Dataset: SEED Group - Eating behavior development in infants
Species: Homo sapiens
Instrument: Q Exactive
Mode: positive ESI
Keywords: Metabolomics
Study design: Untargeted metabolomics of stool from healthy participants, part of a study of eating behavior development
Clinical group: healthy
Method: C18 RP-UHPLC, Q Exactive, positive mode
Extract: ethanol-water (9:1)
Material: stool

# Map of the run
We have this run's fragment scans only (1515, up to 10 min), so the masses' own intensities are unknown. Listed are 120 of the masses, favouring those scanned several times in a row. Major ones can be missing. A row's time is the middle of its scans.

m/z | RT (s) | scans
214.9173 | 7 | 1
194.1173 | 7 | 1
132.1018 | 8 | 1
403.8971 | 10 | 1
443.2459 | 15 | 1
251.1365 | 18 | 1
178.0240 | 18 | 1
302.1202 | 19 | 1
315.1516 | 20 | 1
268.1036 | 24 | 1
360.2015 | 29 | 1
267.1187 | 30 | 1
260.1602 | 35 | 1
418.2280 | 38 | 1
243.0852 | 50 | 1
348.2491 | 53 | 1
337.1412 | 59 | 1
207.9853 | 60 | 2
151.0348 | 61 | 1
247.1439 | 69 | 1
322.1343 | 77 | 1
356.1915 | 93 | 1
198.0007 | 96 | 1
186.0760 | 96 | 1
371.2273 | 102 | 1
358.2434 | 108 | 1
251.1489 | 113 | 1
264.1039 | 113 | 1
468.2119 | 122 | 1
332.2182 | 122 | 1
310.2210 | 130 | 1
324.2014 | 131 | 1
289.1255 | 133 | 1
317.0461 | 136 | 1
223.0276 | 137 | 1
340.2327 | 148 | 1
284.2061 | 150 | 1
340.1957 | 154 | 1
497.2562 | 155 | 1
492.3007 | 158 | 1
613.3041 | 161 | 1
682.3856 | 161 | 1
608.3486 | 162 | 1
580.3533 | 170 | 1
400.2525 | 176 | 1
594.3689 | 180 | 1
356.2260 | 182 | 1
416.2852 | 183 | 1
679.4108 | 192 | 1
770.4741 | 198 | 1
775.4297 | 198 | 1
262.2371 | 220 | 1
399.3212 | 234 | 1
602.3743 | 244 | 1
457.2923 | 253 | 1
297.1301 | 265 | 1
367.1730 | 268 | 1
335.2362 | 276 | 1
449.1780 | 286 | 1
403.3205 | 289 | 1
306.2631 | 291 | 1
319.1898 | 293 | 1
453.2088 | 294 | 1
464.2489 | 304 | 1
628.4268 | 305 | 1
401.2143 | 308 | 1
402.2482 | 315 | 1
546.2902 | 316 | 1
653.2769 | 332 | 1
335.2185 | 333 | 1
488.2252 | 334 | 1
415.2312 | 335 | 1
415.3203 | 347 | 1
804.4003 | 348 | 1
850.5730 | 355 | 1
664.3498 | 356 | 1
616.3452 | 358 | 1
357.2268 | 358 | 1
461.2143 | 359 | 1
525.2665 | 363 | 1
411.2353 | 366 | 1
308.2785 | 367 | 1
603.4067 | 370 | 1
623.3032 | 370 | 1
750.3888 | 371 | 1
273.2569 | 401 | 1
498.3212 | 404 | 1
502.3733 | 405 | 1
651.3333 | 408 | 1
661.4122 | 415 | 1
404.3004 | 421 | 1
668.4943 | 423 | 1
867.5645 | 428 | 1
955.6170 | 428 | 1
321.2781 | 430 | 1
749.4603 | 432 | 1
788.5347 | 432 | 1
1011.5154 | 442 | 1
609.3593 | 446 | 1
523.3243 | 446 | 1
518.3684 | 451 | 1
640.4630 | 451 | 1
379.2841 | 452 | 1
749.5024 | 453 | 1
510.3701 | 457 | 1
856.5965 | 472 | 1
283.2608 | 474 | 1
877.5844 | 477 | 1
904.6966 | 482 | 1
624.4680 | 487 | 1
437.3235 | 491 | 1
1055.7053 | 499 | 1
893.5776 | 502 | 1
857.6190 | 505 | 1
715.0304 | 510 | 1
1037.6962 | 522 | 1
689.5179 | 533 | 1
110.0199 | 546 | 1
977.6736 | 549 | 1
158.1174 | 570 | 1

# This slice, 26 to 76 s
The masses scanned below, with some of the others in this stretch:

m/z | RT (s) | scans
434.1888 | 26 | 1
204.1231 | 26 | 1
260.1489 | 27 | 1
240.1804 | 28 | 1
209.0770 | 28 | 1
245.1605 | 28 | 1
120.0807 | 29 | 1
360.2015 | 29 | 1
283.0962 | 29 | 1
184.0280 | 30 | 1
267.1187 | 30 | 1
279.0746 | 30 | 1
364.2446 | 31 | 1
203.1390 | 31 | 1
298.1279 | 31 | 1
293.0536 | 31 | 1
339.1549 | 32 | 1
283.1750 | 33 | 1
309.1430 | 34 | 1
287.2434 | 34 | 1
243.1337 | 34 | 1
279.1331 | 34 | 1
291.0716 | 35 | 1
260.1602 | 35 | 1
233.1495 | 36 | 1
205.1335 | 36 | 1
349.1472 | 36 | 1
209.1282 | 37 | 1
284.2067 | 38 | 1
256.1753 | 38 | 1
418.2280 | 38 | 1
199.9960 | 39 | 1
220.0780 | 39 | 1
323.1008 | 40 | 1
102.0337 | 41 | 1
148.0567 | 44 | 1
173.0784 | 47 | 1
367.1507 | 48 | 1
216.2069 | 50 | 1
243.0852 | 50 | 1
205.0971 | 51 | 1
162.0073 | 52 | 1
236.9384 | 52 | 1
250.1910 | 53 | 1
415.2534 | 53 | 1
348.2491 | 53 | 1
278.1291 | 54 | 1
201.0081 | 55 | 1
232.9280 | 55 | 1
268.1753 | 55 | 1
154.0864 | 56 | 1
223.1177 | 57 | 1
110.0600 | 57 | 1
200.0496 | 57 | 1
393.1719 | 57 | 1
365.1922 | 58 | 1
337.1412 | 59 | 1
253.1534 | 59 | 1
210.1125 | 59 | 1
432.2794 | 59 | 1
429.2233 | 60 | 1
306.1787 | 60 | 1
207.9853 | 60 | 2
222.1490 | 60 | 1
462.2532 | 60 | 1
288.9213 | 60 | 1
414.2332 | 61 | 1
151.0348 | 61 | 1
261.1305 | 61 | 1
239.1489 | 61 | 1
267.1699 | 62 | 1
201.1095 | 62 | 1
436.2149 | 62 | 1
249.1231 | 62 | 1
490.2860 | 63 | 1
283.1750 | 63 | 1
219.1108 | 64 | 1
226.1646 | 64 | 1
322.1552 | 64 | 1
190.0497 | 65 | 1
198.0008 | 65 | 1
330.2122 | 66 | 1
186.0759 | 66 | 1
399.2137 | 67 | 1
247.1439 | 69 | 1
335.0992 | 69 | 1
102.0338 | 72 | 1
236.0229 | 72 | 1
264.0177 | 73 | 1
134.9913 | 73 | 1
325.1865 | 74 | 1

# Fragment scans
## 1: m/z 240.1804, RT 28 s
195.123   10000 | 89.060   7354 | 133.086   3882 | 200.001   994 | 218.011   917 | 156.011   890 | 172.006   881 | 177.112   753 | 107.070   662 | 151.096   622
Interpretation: [M+NH4]+ of C10H22O5, probably 3,6,9,12-Tetraoxatetradecan-1-ol, CCOCCOCCOCCOCCO.
Chance of each structure for C10H22O5 [M+NH4]+:
  3,6,9,12-Tetraoxatetradecan-1-ol, CCOCCOCCOCCOCCO, p=71%
  not listed, p=29%
Peak assignments:
  89.060 C4H9O2+
  107.070 C4H11O3+ (C6H15NO2 lost)
  151.096 C6H15O4+ (C4H11NO lost)
  177.112 C8H17O4+
  195.123 C8H19O5+ (C2H7N lost)

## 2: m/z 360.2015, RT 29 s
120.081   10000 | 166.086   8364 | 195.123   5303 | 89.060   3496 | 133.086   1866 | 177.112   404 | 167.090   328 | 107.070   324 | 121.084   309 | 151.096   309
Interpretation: Ranked ion formulas (unconfirmed): C17H30NO7+ 0.88. If C17H30NO7+: fragment formulas: 195.123 C8H19O5+, 177.112 C8H17O4+, 166.086 C9H12NO2+, 89.060 C4H9O2+.

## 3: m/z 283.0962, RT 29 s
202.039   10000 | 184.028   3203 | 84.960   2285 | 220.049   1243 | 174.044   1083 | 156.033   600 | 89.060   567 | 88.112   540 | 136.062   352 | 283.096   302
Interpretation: Likely calcium adduct ion: CaC11H19N2O4+.

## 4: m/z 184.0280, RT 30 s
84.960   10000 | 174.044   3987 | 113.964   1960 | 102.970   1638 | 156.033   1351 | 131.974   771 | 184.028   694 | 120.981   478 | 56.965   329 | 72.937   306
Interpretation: Reads as inorganic or metal-containing ion.

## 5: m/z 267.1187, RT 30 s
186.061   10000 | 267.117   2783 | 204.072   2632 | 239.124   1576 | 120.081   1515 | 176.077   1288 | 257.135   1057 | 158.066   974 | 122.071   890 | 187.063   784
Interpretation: Comes out with scan 1, and together they fit one molecule, C10H22O5, as [M+NH4]+ there and [M+2Na-H]+ here. Going by this scan only: Neutral losses: CO to 239.124. By mass alone: 122.071 C6H8N3+.

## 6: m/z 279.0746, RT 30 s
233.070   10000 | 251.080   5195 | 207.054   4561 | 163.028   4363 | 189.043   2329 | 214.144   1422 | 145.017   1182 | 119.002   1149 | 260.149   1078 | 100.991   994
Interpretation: Neutral losses: CO to 251.080, CH2O2 to 233.070.

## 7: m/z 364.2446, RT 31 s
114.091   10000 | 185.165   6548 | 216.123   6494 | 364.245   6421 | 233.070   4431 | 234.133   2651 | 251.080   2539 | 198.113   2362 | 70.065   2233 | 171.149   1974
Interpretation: Ranked ion formulas (unconfirmed): C16H34N3O6+ 0.54. The first would be C16H33N3O6 as [M+H]+. If C16H34N3O6+: assigned ions: 234.133 C10H20NO5+, 216.123 C10H18NO4+, 198.113 C10H16NO3+, 185.165 C10H21N2O+, 171.149 C9H19N2O+, 114.091 C6H12NO+, 70.065 C4H8N+.

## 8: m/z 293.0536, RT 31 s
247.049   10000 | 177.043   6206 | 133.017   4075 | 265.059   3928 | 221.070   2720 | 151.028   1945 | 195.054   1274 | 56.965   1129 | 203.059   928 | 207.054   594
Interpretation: Likely calcium adduct ion: CaC9H17O8+.

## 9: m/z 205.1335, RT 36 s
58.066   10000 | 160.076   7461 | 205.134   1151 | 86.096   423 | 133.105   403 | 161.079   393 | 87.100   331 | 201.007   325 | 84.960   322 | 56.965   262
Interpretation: [M+H]+ of C12H16N2O; a weak lead is Bufotenine, CN(C)CCc1c[nH]c2ccc(O)cc12 or something close to it. Likely class: Indoles and derivatives.
Chance of each structure for C12H16N2O [M+H]+:
  Bufotenine, CN(C)CCc1c[nH]c2ccc(O)cc12, p=17%
  2-[2-(dimethylamino)ethyl]-1H-indol-4-ol, CN(C)CCc1cc2c(O)cccc2[nH]1, p=4%
  Psilocin, CN(C)CCc1c[nH]c2cccc(O)c12, p=4%
  not listed, p=75%
Peak assignments:
  58.066 C3H8N+ (C9H9NO lost)
  86.096 C5H12N+ (C7H5NO lost)
  160.076 C10H10NO+ (C2H7N lost)
  205.134 C12H17N2O+ precursor

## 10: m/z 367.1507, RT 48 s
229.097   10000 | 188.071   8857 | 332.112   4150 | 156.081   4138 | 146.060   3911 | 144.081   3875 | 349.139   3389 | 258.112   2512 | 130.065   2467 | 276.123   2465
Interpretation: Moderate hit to 1-beta-D-Glucopyranosyl-L-tryptophan, OC1C(CO)OC(n2cc(CC(N)C(=O)O)c3ccccc32)C(O)C1O; C17H22N2O7 as [M+H]+. The formula is firmer than the structure.
Peak assignments:
  130.065 C9H8N+
  144.081 C10H10N+
  146.060 C9H8NO+
  156.081 C11H10N+
  188.071 C11H10NO2+ (C6H13NO5 lost)
  229.097 C13H13N2O2+ (C4H10O5 lost)
  258.112 C15H16NO3+ (C2H7NO4 lost)
  276.123 C15H18NO4+ (C2H5NO3 lost)
  332.112 C17H18NO6+ (H2O + NH3 lost)

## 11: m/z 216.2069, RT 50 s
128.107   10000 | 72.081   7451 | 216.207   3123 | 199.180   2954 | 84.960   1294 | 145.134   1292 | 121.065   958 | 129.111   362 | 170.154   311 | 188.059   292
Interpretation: C11H26N3O+; most likely C11H25N3O as [M+H]+. No structure assigned. Likely class: Carboximidic acids and derivatives.
Chance of each structure for C11H25N3O [M+H]+:
  CCCC(=O)NCCCNCCCCN (in silico), p=11%
  N-[3-(4-aminobutylamino)propyl]-2-methylpropanamide, CC(C)C(=O)NCCCNCCCCN (in silico), p=4%
  not listed, p=85%
Peak assignments:
  72.081 C4H10N+ (C7H16N2O lost)
  128.107 C7H14NO+ (C4H12N2 lost)
  145.134 C7H17N2O+ (C4H9N lost)
  199.180 C11H23N2O+ (NH3 lost)
  216.207 C11H26N3O+ precursor

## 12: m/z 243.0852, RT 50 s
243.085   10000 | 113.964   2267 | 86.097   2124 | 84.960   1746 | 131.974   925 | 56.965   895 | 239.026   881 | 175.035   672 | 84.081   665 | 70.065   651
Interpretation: Ion formula probably C10H12N4NaO2+. Another ion of the same compound would help confirm this.

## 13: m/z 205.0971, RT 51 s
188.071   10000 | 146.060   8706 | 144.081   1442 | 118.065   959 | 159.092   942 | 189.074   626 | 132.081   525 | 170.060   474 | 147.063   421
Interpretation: Neutral formula C11H12N2O2 ([M+H]+); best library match Tryptophan, SMILES c1cccc2[nH]cc(CC(N)C(=O)O)c12. The spectrum does not separate it from O=C(O)CNCc1c[nH]c2ccccc12.
Peak assignments:
  118.065 C8H8N+ (C3H5NO2 lost)
  132.081 C9H10N+ (C2H3NO2 lost)
  144.081 C10H10N+ (CH3NO2 lost)
  146.060 C9H8NO+ (C2H5NO lost)
  159.092 C10H11N2+ (CH2O2 lost)
  170.060 C11H8NO+ (H2O + NH3 lost)
  188.071 C11H10NO2+ (NH3 lost)

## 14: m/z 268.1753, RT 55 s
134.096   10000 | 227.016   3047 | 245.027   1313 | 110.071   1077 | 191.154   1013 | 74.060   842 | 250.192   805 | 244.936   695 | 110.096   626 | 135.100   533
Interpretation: Composition C11H26NO6+; not identified further. Another ion of the same compound would help confirm this.
Peak assignments:
  74.060 C3H8NO+ (C8H18O5 lost)
  110.096 C7H12N+
  134.096 C9H12N+

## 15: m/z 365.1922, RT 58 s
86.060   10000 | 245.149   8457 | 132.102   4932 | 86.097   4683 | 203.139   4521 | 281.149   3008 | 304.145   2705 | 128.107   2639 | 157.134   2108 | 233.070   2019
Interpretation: C15H29N2O8+; most likely C15H28N2O8 as [M+H]+. No structure assigned. Likely class: Carboxylic acids and derivatives.
Peak assignments:
  86.060 C4H8NO+
  86.097 C5H12N+
  128.107 C7H14NO+
  132.102 C6H14NO2+
  157.134 C8H17N2O+
  203.139 C9H19N2O3+ (C6H10O5 lost)
  245.149 C11H21N2O4+ (C4H8O4 lost)
  281.149 C14H21N2O4+

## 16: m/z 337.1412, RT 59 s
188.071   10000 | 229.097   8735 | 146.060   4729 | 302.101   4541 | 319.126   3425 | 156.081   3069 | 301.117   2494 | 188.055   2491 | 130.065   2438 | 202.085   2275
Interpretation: C16H21N2O6+; most likely C16H20N2O6 as [M+H]+. No structure assigned.
Chance of each structure for C16H20N2O6 [M+H]+:
  NC(Cc1cn(C2OCC(O)C(O)C2O)c2ccccc12)C(=O)O, p=8%
  NC(Cc1c(C2OCC(O)C(O)C2O)[nH]c2ccccc12)C(=O)O, p=8%
  NC(Cc1cn(C2OC(CO)C(O)C2O)c2ccccc12)C(=O)O (in silico), p=5%
  O=C(O)C1Cc2c([nH]c3ccccc23)C(C(O)C(O)C(O)CO)N1, p=5%
  not listed, p=74%
Peak assignments:
  130.065 C9H8N+
  146.060 C9H8NO+ (C7H13NO5 lost)
  156.081 C11H10N+ (C5H11NO6 lost)
  188.055 C7H10NO5+ (C9H11NO lost)
  188.071 C11H10NO2+ (C5H11NO4 lost)
  202.085 C12H12NO2+ (C4H9NO4 lost)
  229.097 C13H13N2O2+ (C3H8O4 lost)
  301.117 C16H17N2O4+ (2 H2O lost)
  302.101 C16H16NO5+ (H2O + NH3 lost)

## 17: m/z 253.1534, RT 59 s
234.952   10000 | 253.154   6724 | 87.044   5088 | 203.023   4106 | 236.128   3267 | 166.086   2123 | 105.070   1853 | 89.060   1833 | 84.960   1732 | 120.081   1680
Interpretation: Ion formula probably C13H21N2O3+. A better scan would help confirm this.

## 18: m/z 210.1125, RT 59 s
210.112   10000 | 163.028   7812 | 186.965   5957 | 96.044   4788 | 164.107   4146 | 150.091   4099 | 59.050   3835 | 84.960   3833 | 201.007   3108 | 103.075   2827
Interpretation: C11H16NO3+; most likely C11H15NO3 as [M+H]+. No structure assigned.
Peak assignments:
  59.050 C3H7O+ (C8H9NO2 lost)
  96.044 C5H6NO+ (C6H10O2 lost)
  103.075 C5H11O2+ (C6H5NO lost)
  150.091 C9H12NO+ (C2H4O2 lost)
  164.107 C10H14NO+ (CH2O2 lost)
  210.112 C11H16NO3+ precursor

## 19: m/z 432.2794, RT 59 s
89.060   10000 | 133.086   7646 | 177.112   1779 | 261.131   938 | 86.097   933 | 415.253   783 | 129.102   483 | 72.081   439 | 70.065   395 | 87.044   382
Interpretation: [M+NH4]+ of C18H38O10, probably Nonaethylene glycol, OCCOCCOCCOCCOCCOCCOCCOCCOCCO.
Chance of each structure for C18H38O10 [M+NH4]+:
  Nonaethylene glycol, OCCOCCOCCOCCOCCOCCOCCOCCOCCO, p=86%
  not listed, p=14%
Peak assignments:
  89.060 C4H9O2+
  177.112 C8H17O4+
  415.253 C18H39O10+ (NH3 lost)

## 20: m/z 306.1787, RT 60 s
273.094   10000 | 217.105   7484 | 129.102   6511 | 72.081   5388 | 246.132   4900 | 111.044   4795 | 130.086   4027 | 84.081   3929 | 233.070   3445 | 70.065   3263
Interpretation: By mass alone: 130.086 C6H12NO2+, 129.102 C6H13N2O+, 84.081 C5H10N+, 72.081 C4H10N+, 70.065 C4H8N+. Often a marker: 84.081 (lysine or pipecolate immonium), 70.065 (proline immonium); isomers are possible.

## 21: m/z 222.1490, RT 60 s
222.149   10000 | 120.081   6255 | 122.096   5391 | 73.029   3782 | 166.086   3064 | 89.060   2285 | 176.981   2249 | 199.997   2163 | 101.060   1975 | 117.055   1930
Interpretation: Ion formula probably C13H20NO2+.
Peak assignments:
  73.029 C3H5O2+ (C10H15N lost)
  101.060 C5H9O2+ (C8H11N lost)
  120.081 C8H10N+ (C5H10O2 lost)
  122.096 C8H12N+ (C5H8O2 lost)
  166.086 C9H12NO2+ (C4H8 lost)
  222.149 C13H20NO2+ precursor

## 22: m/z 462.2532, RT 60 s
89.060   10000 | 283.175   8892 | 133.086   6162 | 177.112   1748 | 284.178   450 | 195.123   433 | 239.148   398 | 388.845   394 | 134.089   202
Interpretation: C18H40NO12+; most likely C18H36O12 as [M+NH4]+. No structure assigned.
Chance of each structure for C18H36O12 [M+NH4]+:
  OCCOCCOCCOCCOCCOCCOC1OC(CO)C(O)C(O)C1O (in silico), p=20%
  not listed, p=80%
Peak assignments:
  89.060 C4H9O2+
  177.112 C8H17O4+
  195.123 C8H19O5+
  283.175 C12H27O7+ (C6H13NO5 lost)

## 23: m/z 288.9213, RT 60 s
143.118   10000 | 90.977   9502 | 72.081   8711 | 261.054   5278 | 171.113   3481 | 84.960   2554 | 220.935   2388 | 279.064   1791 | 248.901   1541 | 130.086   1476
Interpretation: Reads as inorganic or metal-containing ion. A better scan would help confirm this.

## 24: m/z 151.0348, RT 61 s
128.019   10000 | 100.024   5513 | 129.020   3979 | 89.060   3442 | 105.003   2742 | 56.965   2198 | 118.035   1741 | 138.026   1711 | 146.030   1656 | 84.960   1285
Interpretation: Likely magnesium adduct ion: MgC5H7N2O2+.

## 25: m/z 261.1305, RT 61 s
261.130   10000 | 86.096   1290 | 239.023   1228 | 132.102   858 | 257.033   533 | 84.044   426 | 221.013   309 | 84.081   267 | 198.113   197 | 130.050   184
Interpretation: By mass alone: 132.102 C6H14NO2+, 86.096 C5H12N+, 84.081 C5H10N+, 84.044 C4H6NO+. Often a marker: 86.096 (leucine or isoleucine immonium), 84.081 (lysine or pipecolate immonium), 84.044 (glutamate or glutamine fragment); isomers are possible.

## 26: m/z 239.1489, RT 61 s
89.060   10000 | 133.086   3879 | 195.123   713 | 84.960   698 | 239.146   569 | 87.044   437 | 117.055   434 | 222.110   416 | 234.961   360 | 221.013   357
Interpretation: Composition C10H23O6+; not identified further. Possibly formed in the source.
Peak assignments:
  87.044 C4H7O2+
  89.060 C4H9O2+ (C6H14O4 lost)
  117.055 C5H9O3+
  195.123 C8H19O5+ (C2H4O lost)
  239.146 C10H23O6+ precursor

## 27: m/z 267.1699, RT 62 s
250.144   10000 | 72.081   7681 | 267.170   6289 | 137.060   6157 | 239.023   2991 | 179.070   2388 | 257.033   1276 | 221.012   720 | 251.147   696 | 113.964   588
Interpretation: [M+H]+ of C14H22N2O3, probably COc1cc(CCC(=O)NCCCCN)ccc1O. Likely class: Phenols.
Chance of each structure for C14H22N2O3 [M+H]+:
  COc1cc(CCC(=O)NCCCCN)ccc1O, p=75%
  not listed, p=25%
Peak assignments:
  72.081 C4H10N+ (C10H13NO3 lost)
  137.060 C8H9O2+ (C6H14N2O lost)
  179.070 C10H11O3+ (C4H12N2 lost)
  250.144 C14H20NO3+ (NH3 lost)
  267.170 C14H23N2O3+ precursor

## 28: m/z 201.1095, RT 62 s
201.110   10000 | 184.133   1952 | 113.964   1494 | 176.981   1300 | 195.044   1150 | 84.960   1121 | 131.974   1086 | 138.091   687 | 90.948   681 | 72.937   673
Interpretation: Unknown.

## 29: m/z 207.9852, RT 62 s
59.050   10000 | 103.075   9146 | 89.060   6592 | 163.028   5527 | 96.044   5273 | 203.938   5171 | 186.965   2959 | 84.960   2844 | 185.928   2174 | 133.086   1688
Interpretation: Reads as inorganic or metal-containing ion. A better scan would help confirm this.

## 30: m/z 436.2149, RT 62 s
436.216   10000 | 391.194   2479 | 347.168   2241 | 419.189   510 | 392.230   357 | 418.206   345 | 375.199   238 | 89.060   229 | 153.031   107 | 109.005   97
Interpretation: Ion formula probably C17H35NNaO10+.
Peak assignments:
  89.060 C4H9O2+
  347.168 C14H28NaO8+ (C3H7NO2 lost)
  375.199 C16H32NaO8+ (CH3NO2 lost)
  391.194 C16H32NaO9+ (CH3NO lost)
  418.206 C17H33NNaO9+ (H2O lost)
  419.189 C17H32NaO10+ (NH3 lost)
  436.216 C17H35NNaO10+ precursor

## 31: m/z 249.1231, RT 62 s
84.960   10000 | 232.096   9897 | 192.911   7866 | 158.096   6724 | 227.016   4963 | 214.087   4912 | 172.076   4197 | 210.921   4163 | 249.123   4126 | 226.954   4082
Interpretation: Ion formula probably C13H17N2O3+.

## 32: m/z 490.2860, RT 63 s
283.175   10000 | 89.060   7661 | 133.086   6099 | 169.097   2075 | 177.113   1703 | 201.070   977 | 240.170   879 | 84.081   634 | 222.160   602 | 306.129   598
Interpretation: By mass alone: 89.060 C4H9O2+, 84.081 C5H10N+. Often a marker: 89.060 (polyethylene glycol unit); isomers are possible.

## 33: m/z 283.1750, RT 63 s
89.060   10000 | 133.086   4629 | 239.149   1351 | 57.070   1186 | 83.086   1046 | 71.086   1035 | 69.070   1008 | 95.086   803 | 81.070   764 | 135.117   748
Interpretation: Likely Hexaethylene glycol, OCCOCCOCCOCCOCCOCCO or a close isomer (C12H26O7, [M+H]+). Likely class: Organooxygen compounds.
Chance of each structure for C12H26O7 [M+H]+:
  Hexaethylene glycol, OCCOCCOCCOCCOCCOCCO, p=41%
  not listed, p=59%
Peak assignments:
  57.070 C4H9+
  69.070 C5H9+
  71.086 C5H11+
  81.070 C6H9+
  83.086 C6H11+
  89.060 C4H9O2+ (C8H18O5 lost)
  95.086 C7H11+
  135.117 C10H15+
  239.149 C10H23O6+ (C2H4O lost)

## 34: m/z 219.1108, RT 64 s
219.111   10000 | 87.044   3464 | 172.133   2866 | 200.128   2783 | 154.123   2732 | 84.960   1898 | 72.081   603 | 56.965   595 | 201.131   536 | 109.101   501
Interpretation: By mass alone: 154.123 C9H16NO+, 109.101 C8H13+, 87.044 C4H7O2+, 72.081 C4H10N+.

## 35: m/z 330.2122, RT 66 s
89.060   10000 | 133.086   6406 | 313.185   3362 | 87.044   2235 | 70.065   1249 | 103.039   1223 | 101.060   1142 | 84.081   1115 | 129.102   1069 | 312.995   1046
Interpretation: C13H32NO8+; most likely C13H28O8 as [M+NH4]+. No structure assigned.
Chance of each structure for C13H28O8 [M+NH4]+:
  OCCOCCOCCOCCOCCOCC(O)CO, p=37%
  not listed, p=63%
Peak assignments:
  87.044 C4H7O2+
  89.060 C4H9O2+
  101.060 C5H9O2+
  103.039 C4H7O3+
  313.185 C13H29O8+ (NH3 lost)

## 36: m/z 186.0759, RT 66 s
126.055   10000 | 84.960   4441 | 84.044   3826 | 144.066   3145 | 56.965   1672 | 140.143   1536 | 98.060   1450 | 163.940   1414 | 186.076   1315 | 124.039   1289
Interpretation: Composition C8H12NO4+; not identified further.
Chance of each structure for C8H13NO5 [M+H-H2O]+:
  CC(=O)NC1C2OCC(O2)C(O)C1O, p=17%
  not listed, p=83%
Peak assignments:
  84.044 C4H6NO+ (C4H6O3 lost)
  98.060 C5H8NO+ (C3H4O3 lost)
  124.039 C6H6NO2+ (C2H6O2 lost)
  126.055 C6H8NO2+ (C2H4O2 lost)
  144.066 C6H10NO3+ (C2H2O lost)
  186.076 C8H12NO4+ precursor

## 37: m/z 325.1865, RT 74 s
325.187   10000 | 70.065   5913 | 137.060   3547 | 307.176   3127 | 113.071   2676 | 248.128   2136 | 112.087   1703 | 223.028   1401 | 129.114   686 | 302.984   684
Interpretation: Composition C15H25N4O4+; not identified further.
Chance of each structure for C15H24N4O4 [M+H]+:
  COc1cc(CCC(=O)NCCC(O)CNC(=N)N)ccc1O (in silico), p=13%
  not listed, p=87%
Peak assignments:
  70.065 C4H8N+
  112.087 C5H10N3+
  113.071 C5H9N2O+
  129.114 C5H13N4+ (C10H12O4 lost)
  137.060 C8H9O2+ (C7H16N4O2 lost)
  248.128 C14H18NO3+ (CH7N3O lost)
  307.176 C15H23N4O3+ (H2O lost)
  325.187 C15H25N4O4+ precursor

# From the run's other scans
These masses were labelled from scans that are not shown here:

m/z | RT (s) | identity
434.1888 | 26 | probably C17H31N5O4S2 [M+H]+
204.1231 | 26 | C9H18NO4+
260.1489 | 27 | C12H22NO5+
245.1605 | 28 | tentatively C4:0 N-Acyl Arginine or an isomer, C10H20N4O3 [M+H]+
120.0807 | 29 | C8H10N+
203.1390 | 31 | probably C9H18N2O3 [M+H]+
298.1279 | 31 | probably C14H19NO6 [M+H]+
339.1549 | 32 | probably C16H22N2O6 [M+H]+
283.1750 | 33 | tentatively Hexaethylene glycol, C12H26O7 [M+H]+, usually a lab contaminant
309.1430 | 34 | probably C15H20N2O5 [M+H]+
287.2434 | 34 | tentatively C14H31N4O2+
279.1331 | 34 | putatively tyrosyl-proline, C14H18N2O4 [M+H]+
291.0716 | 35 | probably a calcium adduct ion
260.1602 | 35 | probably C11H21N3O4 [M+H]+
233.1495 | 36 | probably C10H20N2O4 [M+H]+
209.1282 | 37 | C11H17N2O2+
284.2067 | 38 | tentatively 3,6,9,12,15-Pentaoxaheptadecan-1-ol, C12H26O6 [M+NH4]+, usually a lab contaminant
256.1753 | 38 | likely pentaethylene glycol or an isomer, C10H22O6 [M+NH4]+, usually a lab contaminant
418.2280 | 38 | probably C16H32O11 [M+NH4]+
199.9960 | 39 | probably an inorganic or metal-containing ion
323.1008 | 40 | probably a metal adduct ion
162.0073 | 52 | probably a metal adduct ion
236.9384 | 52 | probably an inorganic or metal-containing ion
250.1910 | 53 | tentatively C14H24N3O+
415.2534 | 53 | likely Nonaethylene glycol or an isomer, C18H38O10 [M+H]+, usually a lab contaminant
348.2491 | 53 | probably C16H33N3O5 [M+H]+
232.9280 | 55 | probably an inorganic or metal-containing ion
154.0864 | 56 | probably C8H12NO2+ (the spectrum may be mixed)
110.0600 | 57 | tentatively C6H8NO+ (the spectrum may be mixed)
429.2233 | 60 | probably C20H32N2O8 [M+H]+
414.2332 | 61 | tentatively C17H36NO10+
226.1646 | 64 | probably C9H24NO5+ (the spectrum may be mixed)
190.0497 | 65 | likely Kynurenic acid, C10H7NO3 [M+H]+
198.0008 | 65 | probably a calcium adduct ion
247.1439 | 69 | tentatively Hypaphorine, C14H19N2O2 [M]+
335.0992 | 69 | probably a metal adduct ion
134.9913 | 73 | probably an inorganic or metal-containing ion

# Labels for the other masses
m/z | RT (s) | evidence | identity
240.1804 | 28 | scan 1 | likely 3,6,9,12-Tetraoxatetradecan-1-ol, C10H22O5 [M+NH4]+, usually a lab contaminant
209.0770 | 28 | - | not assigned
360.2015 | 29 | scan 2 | not assigned
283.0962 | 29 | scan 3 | probably a calcium adduct ion
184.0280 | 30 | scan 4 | probably an inorganic or metal-containing ion
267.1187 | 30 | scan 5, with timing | probably [M+2Na-H]+ of the molecule that gives 240.1804 (likely 3,6,9,12-Tetraoxatetradecan-1-ol), usually a lab contaminant
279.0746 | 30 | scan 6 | not assigned
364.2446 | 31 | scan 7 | not assigned
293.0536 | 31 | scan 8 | probably a calcium adduct ion
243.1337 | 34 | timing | probably [M+H-NH3]+ of the molecule that gives 260.1602 (C11H21N3O4)
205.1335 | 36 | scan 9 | tentatively Bufotenine or an isomer, C12H16N2O [M+H]+
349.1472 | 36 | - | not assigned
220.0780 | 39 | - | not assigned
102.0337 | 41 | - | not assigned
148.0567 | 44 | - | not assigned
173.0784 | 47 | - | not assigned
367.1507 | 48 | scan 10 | tentatively 1-beta-D-Glucopyranosyl-L-tryptophan or an isomer, C17H22N2O7 [M+H]+
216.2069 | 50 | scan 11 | probably C11H25N3O [M+H]+
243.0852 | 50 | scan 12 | tentatively C10H12N4NaO2+
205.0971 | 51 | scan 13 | putatively Tryptophan or an isomer, C11H12N2O2 [M+H]+
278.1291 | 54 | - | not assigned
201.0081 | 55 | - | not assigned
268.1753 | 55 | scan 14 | probably C11H26NO6+
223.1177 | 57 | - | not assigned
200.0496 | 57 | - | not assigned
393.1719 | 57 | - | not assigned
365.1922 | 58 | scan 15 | probably C15H28N2O8 [M+H]+
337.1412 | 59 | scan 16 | probably C16H20N2O6 [M+H]+
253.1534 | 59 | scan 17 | tentatively C13H21N2O3+
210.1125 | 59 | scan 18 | probably C11H15NO3 [M+H]+
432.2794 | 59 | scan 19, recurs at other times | likely Nonaethylene glycol, C18H38O10 [M+NH4]+, usually a lab contaminant (perhaps background, or a peak's tail)
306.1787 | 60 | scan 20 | not assigned
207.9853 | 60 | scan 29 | probably an inorganic or metal-containing ion
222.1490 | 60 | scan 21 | tentatively C13H20NO2+
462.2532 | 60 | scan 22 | probably C18H36O12 [M+NH4]+
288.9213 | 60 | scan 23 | probably an inorganic or metal-containing ion
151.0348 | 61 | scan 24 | probably a magnesium adduct ion
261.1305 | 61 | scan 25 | not assigned
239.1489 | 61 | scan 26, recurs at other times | C10H23O6+ (perhaps background, or a peak's tail)
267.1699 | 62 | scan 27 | likely COc1cc(CCC(=O)NCCCCN)ccc1O, C14H22N2O3 [M+H]+
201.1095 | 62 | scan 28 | not assigned
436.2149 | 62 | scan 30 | tentatively C17H35NNaO10+
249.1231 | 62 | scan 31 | tentatively C13H17N2O3+
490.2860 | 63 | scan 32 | not assigned
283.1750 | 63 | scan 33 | likely Hexaethylene glycol or an isomer, C12H26O7 [M+H]+, usually a lab contaminant
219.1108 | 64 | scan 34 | not assigned
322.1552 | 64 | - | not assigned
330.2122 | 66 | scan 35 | probably C13H28O8 [M+NH4]+
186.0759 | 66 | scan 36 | C8H12NO4+
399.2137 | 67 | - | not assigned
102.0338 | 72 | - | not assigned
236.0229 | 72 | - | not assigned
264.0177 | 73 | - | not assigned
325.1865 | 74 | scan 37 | C15H25N4O4+

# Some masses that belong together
- At 28 s, 2 masses probably come from one molecule, likely 3,6,9,12-Tetraoxatetradecan-1-ol (C10H22O5), usually a lab contaminant: 240.1804 [M+NH4]+ and 267.1187 [M+2Na-H]+.
- At 35 s, 2 masses probably come from one molecule, C11H21N3O4: 260.1602 [M+H]+ and 243.1337 [M+H-NH3]+.